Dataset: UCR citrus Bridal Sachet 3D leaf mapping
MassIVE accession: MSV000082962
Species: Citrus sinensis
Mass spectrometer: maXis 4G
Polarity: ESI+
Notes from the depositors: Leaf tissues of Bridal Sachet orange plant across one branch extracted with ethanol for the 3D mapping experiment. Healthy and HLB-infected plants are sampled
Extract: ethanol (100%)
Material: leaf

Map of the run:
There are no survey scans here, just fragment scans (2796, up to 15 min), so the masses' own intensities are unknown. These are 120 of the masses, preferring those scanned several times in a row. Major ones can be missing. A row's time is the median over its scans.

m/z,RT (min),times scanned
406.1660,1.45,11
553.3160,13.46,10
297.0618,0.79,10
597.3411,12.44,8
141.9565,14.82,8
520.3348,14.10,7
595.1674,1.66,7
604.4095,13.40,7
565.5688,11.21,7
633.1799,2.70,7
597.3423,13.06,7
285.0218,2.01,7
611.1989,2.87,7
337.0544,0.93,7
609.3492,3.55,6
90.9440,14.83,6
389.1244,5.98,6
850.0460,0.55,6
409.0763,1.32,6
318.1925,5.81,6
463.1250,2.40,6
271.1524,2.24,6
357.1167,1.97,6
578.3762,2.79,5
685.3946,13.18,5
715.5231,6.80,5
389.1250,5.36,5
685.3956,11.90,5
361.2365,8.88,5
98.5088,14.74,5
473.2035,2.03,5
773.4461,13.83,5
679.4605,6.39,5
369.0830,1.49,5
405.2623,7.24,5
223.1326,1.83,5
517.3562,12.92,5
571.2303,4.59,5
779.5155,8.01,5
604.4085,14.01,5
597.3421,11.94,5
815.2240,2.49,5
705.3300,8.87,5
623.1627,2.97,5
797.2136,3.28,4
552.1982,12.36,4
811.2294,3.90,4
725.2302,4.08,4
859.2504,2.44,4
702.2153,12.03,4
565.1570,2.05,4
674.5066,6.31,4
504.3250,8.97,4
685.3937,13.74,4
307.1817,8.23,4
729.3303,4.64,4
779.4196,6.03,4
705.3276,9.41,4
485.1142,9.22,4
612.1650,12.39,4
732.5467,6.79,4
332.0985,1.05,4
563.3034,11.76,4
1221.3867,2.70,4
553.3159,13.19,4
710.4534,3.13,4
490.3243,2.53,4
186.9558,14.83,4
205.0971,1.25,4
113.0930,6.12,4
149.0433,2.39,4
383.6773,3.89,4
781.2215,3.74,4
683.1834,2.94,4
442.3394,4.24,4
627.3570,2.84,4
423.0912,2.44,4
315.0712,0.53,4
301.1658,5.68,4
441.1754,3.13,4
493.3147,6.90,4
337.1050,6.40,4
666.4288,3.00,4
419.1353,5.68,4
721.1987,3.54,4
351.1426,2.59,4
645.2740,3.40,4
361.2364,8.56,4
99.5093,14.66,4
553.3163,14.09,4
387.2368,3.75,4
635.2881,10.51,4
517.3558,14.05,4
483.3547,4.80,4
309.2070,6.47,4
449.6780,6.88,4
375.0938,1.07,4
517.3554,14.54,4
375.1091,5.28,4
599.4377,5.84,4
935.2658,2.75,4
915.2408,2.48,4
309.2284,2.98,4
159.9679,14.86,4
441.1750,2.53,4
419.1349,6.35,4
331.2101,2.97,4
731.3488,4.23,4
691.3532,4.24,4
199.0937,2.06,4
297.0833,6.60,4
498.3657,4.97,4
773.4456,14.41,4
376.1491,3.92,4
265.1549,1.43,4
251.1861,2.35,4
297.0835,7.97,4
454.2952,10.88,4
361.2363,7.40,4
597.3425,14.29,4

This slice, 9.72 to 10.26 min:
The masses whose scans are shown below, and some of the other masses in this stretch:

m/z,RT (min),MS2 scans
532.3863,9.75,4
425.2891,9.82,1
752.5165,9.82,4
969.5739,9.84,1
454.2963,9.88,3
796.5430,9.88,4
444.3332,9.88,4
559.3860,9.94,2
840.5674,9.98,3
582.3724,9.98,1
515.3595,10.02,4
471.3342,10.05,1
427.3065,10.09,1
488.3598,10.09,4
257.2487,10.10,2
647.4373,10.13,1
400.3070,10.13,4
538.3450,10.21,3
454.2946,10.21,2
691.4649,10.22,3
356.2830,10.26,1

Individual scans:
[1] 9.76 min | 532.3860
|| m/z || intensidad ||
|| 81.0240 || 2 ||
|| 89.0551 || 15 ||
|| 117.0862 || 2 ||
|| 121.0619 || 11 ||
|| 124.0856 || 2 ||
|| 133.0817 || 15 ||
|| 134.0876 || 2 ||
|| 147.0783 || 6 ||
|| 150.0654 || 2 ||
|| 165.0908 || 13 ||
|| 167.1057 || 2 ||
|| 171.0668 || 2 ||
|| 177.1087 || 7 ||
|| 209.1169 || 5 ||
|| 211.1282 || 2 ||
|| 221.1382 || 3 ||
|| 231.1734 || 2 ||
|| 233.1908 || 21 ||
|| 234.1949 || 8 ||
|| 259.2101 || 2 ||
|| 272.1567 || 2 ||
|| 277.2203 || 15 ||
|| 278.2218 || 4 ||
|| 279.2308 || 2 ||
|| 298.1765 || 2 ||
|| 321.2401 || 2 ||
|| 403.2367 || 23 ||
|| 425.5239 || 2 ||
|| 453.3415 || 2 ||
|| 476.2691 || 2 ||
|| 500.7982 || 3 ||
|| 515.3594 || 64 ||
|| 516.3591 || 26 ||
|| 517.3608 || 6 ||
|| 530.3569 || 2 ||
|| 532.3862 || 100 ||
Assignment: Likely CC(C)(C)CC(C)(C)c1ccc(OCCOCCOCCOCCOCCOCCOCCO)cc1 (C28H50O8, [M+NH4]+). Estimated probability 0.75. Likely class: Benzene and substituted derivatives.
Possible structures for C28H50O8 [M+NH4]+ (probability):
- CC(C)(C)CC(C)(C)c1ccc(OCCOCCOCCOCCOCCOCCOCCO)cc1, p=0.75
- CCCCCC(C)(C)c1ccc(OCCOCCOCCOCCOCCOCCOCCO)cc1, p=0.04
- other, p=0.21
Fragment ions:
- 147.0783 C10H11O+
- 165.0908 C10H13O2+
- 209.1169 C12H17O3+
- 233.1908 C16H25O+ (*CCOc1ccc(C(C)(C)CC(C)(C)C)cc1)
- 515.3594 C28H51O8+ (NH3 lost)
- 532.3862 C28H54NO8+ precursor

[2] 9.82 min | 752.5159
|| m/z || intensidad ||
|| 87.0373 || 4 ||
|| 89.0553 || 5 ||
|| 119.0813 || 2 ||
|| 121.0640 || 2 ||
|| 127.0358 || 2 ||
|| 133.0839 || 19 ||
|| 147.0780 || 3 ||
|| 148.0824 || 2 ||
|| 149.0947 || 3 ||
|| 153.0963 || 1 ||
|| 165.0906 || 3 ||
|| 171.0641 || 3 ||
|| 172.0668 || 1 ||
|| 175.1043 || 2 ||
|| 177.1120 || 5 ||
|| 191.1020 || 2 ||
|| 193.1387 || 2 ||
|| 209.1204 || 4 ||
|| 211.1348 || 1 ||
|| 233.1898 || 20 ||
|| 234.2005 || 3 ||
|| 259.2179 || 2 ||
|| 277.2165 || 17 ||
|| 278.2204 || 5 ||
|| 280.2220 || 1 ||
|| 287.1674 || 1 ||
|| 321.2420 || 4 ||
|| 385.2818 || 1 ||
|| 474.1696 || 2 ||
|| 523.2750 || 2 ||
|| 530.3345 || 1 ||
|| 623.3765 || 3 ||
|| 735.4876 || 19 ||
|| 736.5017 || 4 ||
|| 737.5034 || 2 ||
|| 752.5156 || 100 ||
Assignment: Tentative composition C38H74NO13+. Estimated probability 0.89.
Fragment ions:
- 121.0640 C8H9O+
- 133.0839 C6H13O3+
- 149.0947 C10H13O+
- 165.0906 C10H13O2+
- 171.0641 C8H11O4+
- 177.1120 C8H17O4+
- 233.1898 C16H25O+
- 277.2165 C18H29O2+
- 321.2420 C20H33O3+
- 523.2750 C24H43O12+
- 735.4876 C38H71O13+ (NH3 lost)
- 752.5156 C38H74NO13+ precursor

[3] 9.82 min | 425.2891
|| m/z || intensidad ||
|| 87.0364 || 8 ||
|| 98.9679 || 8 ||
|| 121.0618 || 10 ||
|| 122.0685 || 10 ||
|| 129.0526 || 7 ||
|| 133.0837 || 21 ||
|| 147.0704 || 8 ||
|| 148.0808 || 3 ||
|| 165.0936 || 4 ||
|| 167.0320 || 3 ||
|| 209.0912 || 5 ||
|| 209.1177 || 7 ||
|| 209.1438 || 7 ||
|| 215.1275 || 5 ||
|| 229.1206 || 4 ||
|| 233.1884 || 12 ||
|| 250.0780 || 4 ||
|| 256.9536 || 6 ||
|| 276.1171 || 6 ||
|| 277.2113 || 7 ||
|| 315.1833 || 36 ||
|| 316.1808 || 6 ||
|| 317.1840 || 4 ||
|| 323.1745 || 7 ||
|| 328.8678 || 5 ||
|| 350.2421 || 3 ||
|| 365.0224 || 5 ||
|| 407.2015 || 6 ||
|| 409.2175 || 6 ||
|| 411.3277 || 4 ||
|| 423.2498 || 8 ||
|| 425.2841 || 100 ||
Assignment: Tentative composition C22H42NaO6+. Another ion of the same compound would help confirm this.

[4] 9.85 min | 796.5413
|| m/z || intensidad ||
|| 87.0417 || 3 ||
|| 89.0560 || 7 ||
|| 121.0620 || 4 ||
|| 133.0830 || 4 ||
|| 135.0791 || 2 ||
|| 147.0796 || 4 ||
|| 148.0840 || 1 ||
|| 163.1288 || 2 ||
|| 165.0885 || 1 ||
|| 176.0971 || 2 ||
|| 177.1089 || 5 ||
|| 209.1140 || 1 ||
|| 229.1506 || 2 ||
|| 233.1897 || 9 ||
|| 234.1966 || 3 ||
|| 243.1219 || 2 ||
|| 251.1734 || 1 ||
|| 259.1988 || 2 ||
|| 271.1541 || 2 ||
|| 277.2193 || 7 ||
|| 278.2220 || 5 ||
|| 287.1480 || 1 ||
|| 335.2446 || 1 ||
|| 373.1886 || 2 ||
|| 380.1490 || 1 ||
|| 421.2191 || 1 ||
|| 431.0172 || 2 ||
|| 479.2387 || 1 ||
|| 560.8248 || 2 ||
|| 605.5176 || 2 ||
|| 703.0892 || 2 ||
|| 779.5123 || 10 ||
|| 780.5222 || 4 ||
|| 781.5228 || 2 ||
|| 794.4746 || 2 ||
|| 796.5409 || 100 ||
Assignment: Tentative composition C40H78NO14+. This scan alone may not settle the call.

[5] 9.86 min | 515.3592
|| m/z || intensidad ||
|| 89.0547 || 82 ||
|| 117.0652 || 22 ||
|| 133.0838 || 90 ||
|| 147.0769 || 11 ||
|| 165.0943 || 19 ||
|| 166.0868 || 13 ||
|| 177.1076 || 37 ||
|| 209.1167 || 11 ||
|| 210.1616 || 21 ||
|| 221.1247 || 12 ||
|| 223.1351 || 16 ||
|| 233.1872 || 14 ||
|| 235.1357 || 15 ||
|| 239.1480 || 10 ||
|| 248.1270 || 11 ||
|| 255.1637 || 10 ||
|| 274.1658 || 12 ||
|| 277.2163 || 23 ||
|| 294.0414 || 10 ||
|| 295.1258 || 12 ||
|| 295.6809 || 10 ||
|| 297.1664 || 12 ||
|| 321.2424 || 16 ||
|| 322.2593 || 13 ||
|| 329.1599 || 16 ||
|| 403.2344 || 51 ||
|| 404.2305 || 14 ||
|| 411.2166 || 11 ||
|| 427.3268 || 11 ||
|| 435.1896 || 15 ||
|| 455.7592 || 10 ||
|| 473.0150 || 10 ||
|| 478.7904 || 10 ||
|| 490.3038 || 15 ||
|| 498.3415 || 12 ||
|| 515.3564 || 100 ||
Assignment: Tentative composition C28H51O8+. Some main peaks are unassigned, so the spectrum may be mixed.

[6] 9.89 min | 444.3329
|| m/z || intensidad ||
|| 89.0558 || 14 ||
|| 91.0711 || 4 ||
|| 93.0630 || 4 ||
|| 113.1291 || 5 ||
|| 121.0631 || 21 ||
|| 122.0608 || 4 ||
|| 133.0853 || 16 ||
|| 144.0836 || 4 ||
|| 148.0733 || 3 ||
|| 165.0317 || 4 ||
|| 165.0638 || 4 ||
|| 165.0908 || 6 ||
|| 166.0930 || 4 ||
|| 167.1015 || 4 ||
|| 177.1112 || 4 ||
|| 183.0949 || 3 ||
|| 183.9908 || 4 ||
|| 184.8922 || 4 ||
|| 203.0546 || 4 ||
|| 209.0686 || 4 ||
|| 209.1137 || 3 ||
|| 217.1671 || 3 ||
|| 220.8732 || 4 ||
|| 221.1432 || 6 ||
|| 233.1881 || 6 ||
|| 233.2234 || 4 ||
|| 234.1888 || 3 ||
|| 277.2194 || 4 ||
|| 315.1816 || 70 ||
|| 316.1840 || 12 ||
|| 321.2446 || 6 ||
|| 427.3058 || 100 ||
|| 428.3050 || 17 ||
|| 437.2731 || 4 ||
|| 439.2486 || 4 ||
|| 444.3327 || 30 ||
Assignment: Likely CC(C)(C)CC(C)(C)c1ccc(OCCOCCOCCOCCOCCO)cc1 (C24H42O6, [M+NH4]+). Estimated probability 0.72.
Possible structures for C24H42O6 [M+NH4]+ (probability):
- CC(C)(C)CC(C)(C)c1ccc(OCCOCCOCCOCCOCCO)cc1, p=0.72
- CCCCCC(C)(C)c1ccc(OCCOCCOCCOCCOCCO)cc1, p=0.05
- other, p=0.23
Fragment ions:
- 121.0631 C8H9O+
- 165.0908 C10H13O2+
- 203.0546 C8H11O6+
- 233.1881 C16H25O+ (*CCOc1ccc(C(C)(C)CC(C)(C)C)cc1)
- 233.2234 C17H29+
- 315.1816 C16H27O6+ (*c1ccc(OCCOCCOCCOCCOCCO)cc1)
- 427.3058 C24H43O6+ (NH3 lost)
- 444.3327 C24H46NO6+ precursor

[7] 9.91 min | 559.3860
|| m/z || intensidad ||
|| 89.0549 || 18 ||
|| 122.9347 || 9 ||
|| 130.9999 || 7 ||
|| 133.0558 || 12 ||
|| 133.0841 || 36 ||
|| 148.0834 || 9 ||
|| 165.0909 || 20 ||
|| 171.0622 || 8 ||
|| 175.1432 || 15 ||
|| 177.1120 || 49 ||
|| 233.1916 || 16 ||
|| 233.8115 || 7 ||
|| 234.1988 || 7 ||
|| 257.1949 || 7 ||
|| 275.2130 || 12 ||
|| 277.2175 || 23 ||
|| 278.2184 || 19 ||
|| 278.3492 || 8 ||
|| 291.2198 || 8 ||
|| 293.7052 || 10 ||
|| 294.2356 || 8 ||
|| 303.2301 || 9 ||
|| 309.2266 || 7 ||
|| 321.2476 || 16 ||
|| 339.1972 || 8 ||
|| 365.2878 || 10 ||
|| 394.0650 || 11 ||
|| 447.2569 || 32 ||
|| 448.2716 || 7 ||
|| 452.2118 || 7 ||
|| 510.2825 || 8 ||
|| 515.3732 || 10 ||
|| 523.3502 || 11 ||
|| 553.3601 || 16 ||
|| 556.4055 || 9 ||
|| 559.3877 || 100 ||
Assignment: Tentative composition C30H55O9+. This scan alone may not settle the call.

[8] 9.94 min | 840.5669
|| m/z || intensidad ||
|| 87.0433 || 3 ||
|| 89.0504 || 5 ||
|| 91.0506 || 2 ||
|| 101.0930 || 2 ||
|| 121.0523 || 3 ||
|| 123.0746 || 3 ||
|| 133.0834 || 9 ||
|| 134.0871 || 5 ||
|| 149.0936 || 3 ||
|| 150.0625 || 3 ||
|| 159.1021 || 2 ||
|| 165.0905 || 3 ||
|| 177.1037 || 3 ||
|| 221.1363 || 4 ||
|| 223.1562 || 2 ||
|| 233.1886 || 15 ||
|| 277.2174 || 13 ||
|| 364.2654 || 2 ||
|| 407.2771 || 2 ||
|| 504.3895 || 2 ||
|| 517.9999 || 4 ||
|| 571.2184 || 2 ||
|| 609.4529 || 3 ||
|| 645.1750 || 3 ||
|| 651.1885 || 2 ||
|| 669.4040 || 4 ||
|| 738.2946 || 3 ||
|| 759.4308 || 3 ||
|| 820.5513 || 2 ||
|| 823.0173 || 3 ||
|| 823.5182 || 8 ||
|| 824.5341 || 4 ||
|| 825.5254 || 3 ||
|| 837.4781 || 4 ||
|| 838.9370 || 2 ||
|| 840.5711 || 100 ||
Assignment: Tentative composition C42H82NO15+. The call may need more than this one scan.

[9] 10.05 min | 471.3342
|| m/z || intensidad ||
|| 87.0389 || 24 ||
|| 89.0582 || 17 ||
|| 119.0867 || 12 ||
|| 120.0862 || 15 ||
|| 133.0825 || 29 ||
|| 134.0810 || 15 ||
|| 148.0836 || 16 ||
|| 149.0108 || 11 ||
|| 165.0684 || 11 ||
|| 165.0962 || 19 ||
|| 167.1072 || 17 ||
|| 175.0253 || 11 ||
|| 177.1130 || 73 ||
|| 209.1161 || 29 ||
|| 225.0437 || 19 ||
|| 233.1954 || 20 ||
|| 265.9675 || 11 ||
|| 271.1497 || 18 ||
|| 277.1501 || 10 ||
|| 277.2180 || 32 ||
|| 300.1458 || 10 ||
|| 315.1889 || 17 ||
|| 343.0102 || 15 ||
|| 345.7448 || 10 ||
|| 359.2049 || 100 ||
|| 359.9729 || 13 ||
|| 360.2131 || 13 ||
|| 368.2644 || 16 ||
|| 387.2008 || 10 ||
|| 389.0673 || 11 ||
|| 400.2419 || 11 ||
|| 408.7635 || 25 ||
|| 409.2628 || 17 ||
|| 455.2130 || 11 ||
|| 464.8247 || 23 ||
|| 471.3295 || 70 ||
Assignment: Tentative composition C26H47O7+. This scan alone may not settle the call.

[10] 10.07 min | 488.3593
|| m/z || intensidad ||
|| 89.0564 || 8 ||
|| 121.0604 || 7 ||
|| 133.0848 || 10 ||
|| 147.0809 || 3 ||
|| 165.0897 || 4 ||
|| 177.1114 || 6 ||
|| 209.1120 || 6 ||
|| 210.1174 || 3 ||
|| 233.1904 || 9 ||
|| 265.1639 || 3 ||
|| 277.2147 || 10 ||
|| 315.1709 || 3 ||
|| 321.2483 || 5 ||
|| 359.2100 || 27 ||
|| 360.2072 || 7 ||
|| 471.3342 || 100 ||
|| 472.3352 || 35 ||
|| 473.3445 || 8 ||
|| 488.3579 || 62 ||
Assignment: Likely CC(C)(C)CC(C)(C)c1ccc(OCCOCCOCCOCCOCCOCCO)cc1 (C26H46O7, [M+NH4]+). Estimated probability 0.75.
Possible structures for C26H46O7 [M+NH4]+ (probability):
- CC(C)(C)CC(C)(C)c1ccc(OCCOCCOCCOCCOCCOCCO)cc1, p=0.75
- other, p=0.25
Fragment ions:
- 165.0897 C10H13O2+
- 233.1904 C16H25O+ (*CCOc1ccc(C(C)(C)CC(C)(C)C)cc1)
- 471.3342 C26H47O7+ (NH3 lost)
- 488.3579 C26H50NO7+ precursor

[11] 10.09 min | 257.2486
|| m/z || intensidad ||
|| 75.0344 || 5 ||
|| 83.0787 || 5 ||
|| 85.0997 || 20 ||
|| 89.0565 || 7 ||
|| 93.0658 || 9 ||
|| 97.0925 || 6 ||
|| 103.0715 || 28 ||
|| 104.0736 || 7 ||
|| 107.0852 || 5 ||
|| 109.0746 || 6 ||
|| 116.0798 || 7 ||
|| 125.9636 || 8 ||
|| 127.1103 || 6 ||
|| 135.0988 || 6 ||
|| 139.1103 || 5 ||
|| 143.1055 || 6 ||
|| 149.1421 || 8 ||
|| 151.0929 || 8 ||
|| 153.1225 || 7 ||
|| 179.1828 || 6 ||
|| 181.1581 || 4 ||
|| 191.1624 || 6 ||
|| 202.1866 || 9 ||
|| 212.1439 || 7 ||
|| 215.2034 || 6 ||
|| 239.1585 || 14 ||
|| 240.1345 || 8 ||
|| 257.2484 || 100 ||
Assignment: Ion formula C16H33O2+; adduct and structure open. This scan alone may not settle the call.

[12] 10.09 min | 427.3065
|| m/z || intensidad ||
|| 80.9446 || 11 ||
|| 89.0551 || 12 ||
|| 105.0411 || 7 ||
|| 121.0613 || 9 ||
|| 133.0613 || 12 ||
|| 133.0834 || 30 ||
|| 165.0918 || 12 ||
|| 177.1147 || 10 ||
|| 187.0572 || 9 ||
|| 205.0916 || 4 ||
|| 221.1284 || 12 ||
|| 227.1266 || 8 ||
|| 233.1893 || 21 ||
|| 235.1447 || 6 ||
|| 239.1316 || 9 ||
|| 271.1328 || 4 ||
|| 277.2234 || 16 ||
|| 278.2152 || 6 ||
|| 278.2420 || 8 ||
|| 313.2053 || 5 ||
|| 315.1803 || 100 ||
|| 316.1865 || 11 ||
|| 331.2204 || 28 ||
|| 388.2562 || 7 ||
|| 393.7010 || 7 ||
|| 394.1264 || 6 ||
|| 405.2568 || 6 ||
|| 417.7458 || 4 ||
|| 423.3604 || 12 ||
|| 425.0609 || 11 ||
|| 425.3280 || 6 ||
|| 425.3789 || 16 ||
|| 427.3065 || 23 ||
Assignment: Ion formula C24H43O6+; adduct and structure open. This scan alone may not settle the call.

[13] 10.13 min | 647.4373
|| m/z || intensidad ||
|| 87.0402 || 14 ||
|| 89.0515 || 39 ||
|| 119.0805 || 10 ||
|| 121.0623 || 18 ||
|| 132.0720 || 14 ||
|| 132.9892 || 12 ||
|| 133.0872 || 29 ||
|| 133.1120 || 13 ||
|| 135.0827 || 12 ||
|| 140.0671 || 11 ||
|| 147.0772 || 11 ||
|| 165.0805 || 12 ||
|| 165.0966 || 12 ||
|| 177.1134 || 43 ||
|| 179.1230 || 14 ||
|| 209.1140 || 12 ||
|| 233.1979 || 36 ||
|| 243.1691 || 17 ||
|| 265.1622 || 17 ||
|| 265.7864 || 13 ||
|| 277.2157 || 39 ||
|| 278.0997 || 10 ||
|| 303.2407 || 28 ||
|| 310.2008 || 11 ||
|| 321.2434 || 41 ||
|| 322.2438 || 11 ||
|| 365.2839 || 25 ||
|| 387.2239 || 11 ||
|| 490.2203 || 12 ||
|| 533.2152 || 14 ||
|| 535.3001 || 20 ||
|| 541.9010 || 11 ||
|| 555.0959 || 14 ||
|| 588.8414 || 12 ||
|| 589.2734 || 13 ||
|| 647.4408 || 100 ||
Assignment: Tentative composition C34H63O11+. This scan alone may not settle the call. Some main peaks are unassigned, so the spectrum may be mixed.

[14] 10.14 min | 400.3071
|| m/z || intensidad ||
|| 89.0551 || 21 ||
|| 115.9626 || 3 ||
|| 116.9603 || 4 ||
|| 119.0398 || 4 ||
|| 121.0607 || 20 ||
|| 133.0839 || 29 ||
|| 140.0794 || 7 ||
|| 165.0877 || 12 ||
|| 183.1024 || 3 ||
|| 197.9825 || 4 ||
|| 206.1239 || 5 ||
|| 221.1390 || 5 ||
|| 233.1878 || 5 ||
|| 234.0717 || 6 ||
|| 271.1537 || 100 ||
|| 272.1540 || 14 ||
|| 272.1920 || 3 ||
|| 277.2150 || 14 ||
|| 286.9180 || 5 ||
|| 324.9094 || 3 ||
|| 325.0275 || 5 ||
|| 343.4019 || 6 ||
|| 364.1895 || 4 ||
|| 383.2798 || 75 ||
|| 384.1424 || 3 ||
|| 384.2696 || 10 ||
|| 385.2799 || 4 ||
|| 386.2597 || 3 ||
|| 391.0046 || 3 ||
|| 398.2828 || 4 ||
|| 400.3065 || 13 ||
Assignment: Ion C22H42NO5+, likely [M+NH4]+ of C22H38O5; structure open. This scan alone may not settle the call. Estimated probability 0.87.
Possible structures for C22H38O5 [M+NH4]+ (probability):
- Triton X-45(n=4), CC(C)(C)CC(C)(C)c1ccc(OCCOCCOCCOCCO)cc1, p=0.45
- other, p=0.55
Fragment ions:
- 271.1537 C14H23O5+
- 383.2798 C22H39O5+ (NH3 lost)
- 384.2696 C21H38NO5+ (CH4 lost)
- 400.3065 C22H42NO5+ precursor

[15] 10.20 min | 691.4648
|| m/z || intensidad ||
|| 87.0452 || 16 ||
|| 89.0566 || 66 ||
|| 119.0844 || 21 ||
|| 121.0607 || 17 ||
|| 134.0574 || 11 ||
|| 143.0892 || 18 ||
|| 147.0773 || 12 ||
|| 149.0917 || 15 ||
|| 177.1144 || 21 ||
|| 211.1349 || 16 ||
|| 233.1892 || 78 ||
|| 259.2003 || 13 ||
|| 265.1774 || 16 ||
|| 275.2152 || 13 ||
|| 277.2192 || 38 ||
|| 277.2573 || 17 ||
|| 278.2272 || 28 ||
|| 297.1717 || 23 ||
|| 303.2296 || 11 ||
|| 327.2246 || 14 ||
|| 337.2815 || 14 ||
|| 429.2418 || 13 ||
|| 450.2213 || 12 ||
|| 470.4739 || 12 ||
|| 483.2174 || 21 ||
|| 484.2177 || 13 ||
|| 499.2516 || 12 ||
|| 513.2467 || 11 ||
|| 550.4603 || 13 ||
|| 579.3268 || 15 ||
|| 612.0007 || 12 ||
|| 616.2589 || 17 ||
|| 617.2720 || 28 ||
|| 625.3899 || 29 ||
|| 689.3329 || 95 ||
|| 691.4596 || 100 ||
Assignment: Tentative composition C36H67O12+. This scan alone may not settle the call. Some main peaks are unassigned, so the spectrum may be mixed.

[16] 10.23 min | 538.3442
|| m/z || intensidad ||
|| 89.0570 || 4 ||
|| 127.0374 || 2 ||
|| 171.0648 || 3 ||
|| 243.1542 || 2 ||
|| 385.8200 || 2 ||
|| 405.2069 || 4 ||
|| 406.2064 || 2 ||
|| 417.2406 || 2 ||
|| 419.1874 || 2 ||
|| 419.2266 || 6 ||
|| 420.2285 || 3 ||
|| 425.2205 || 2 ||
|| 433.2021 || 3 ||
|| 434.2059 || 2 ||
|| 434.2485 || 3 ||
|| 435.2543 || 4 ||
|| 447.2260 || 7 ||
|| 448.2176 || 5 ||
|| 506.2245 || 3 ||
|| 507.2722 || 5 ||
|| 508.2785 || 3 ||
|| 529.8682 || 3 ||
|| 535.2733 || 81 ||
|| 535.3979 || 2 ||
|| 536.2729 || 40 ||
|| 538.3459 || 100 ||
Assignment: Likely siloxane background ion. This scan alone may not settle the call. Estimated probability 0.93.

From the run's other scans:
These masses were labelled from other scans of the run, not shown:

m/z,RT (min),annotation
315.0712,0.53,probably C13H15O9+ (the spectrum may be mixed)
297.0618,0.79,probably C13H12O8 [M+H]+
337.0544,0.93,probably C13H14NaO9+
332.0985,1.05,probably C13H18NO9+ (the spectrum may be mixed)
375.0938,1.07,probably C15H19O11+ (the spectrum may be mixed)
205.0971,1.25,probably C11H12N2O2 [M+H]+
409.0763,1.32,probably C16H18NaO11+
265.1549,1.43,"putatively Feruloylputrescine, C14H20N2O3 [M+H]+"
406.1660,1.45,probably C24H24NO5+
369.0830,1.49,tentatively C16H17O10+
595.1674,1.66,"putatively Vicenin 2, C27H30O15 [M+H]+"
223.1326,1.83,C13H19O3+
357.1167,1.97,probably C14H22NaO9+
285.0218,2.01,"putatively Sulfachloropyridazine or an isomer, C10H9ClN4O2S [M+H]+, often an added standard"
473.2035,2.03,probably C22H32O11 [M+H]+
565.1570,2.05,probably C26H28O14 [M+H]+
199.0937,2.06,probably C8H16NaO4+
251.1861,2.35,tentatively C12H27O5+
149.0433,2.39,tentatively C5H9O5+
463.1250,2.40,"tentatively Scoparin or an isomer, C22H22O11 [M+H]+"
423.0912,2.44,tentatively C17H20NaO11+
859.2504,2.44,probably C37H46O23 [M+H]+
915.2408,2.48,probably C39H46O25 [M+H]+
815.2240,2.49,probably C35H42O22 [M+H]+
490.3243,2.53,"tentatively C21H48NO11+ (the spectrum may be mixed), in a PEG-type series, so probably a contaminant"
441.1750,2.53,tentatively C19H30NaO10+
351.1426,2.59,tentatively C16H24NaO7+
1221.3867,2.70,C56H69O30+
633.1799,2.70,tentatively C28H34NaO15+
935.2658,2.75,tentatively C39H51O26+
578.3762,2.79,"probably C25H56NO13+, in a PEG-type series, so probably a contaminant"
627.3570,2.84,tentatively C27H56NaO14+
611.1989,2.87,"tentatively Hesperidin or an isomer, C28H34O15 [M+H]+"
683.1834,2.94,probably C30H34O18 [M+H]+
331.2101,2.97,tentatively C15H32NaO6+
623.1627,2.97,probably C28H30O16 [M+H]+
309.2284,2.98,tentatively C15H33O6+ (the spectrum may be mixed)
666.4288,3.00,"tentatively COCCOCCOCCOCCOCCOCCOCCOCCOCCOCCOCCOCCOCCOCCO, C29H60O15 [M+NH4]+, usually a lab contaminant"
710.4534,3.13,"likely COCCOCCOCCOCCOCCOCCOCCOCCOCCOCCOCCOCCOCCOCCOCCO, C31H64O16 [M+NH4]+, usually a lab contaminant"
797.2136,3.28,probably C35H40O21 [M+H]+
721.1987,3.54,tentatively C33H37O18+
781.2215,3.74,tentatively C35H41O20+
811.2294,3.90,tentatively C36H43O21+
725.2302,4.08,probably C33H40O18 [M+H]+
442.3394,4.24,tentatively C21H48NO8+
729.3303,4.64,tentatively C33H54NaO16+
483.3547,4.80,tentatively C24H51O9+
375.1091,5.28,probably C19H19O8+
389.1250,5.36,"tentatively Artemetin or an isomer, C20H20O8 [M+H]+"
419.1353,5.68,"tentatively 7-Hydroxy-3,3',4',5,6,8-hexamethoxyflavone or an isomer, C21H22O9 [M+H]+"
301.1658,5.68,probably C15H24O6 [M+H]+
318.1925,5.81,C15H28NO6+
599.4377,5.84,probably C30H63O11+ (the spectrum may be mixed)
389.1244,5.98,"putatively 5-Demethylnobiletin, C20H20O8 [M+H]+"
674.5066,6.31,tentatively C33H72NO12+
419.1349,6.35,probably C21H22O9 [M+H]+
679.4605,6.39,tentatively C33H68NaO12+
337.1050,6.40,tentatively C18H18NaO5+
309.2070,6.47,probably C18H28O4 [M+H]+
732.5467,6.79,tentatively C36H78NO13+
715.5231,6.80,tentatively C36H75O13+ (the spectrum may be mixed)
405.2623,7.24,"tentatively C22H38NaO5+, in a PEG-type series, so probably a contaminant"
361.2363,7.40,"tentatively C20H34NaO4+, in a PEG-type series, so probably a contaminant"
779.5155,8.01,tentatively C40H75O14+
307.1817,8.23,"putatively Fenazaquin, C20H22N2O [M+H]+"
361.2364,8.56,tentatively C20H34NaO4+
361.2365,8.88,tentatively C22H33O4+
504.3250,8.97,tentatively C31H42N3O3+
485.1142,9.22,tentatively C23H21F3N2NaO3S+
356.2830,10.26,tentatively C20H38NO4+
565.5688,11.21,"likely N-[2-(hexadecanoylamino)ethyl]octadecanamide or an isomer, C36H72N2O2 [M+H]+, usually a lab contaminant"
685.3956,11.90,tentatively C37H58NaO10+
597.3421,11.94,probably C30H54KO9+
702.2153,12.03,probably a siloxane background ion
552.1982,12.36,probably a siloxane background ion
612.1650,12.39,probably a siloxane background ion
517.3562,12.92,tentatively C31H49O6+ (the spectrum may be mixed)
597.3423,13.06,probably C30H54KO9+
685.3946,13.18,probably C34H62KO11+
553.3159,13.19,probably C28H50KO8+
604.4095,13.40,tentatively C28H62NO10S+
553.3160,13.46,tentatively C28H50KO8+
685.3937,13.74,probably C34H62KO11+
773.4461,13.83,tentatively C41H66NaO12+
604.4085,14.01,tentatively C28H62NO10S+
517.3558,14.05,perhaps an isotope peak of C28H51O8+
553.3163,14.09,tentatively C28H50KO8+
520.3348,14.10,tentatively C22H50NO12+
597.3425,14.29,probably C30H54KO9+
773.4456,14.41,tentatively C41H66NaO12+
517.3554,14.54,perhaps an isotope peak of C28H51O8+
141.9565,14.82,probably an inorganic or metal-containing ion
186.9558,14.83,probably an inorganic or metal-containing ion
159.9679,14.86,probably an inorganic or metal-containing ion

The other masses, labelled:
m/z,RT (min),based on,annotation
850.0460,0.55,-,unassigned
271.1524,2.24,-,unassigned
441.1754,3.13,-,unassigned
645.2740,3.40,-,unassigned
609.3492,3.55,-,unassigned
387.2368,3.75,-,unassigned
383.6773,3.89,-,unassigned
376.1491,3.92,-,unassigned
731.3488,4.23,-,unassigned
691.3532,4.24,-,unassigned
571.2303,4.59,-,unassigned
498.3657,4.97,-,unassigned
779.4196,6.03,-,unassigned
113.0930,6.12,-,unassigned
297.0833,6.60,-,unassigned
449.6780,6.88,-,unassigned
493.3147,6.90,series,"likely an ethoxylated polymer, in a series with steps of C2H4O"
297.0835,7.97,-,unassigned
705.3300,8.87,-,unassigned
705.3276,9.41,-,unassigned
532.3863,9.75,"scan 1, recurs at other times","likely CC(C)(C)CC(C)(C)c1ccc(OCCOCCOCCOCCOCCOCCOCCO)cc1, C28H50O8 [M+NH4]+, usually a lab contaminant (perhaps background, or a peak's tail)"
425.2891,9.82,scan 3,tentatively C22H42NaO6+
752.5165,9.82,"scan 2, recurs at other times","tentatively C38H74NO13+ (perhaps background, or a peak's tail)"
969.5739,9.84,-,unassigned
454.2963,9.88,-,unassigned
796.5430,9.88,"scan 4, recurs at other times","tentatively C40H78NO14+ (perhaps background, or a peak's tail)"
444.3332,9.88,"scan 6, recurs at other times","likely CC(C)(C)CC(C)(C)c1ccc(OCCOCCOCCOCCOCCO)cc1, C24H42O6 [M+NH4]+, usually a lab contaminant (perhaps background, or a peak's tail)"
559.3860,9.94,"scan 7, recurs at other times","tentatively C30H55O9+ (perhaps background, or a peak's tail)"
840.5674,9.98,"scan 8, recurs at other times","tentatively C42H82NO15+ (perhaps background, or a peak's tail)"
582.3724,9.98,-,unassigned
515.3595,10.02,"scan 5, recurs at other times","tentatively C28H51O8+ (the spectrum may be mixed) (perhaps background, or a peak's tail)"
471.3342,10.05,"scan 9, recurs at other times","tentatively C26H47O7+ (perhaps background, or a peak's tail)"
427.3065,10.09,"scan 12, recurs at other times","probably C24H43O6+ (perhaps background, or a peak's tail)"
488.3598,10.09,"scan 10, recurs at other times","likely CC(C)(C)CC(C)(C)c1ccc(OCCOCCOCCOCCOCCOCCO)cc1, C26H46O7 [M+NH4]+, usually a lab contaminant (perhaps background, or a peak's tail)"
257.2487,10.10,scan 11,probably C16H33O2+
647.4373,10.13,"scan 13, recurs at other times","tentatively C34H63O11+ (the spectrum may be mixed) (perhaps background, or a peak's tail)"
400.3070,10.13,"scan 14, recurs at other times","probably C22H38O5 [M+NH4]+ (perhaps background, or a peak's tail)"
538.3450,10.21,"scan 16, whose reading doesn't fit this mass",unassigned
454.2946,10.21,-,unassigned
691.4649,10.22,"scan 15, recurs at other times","tentatively C36H67O12+ (the spectrum may be mixed) (perhaps background, or a peak's tail)"
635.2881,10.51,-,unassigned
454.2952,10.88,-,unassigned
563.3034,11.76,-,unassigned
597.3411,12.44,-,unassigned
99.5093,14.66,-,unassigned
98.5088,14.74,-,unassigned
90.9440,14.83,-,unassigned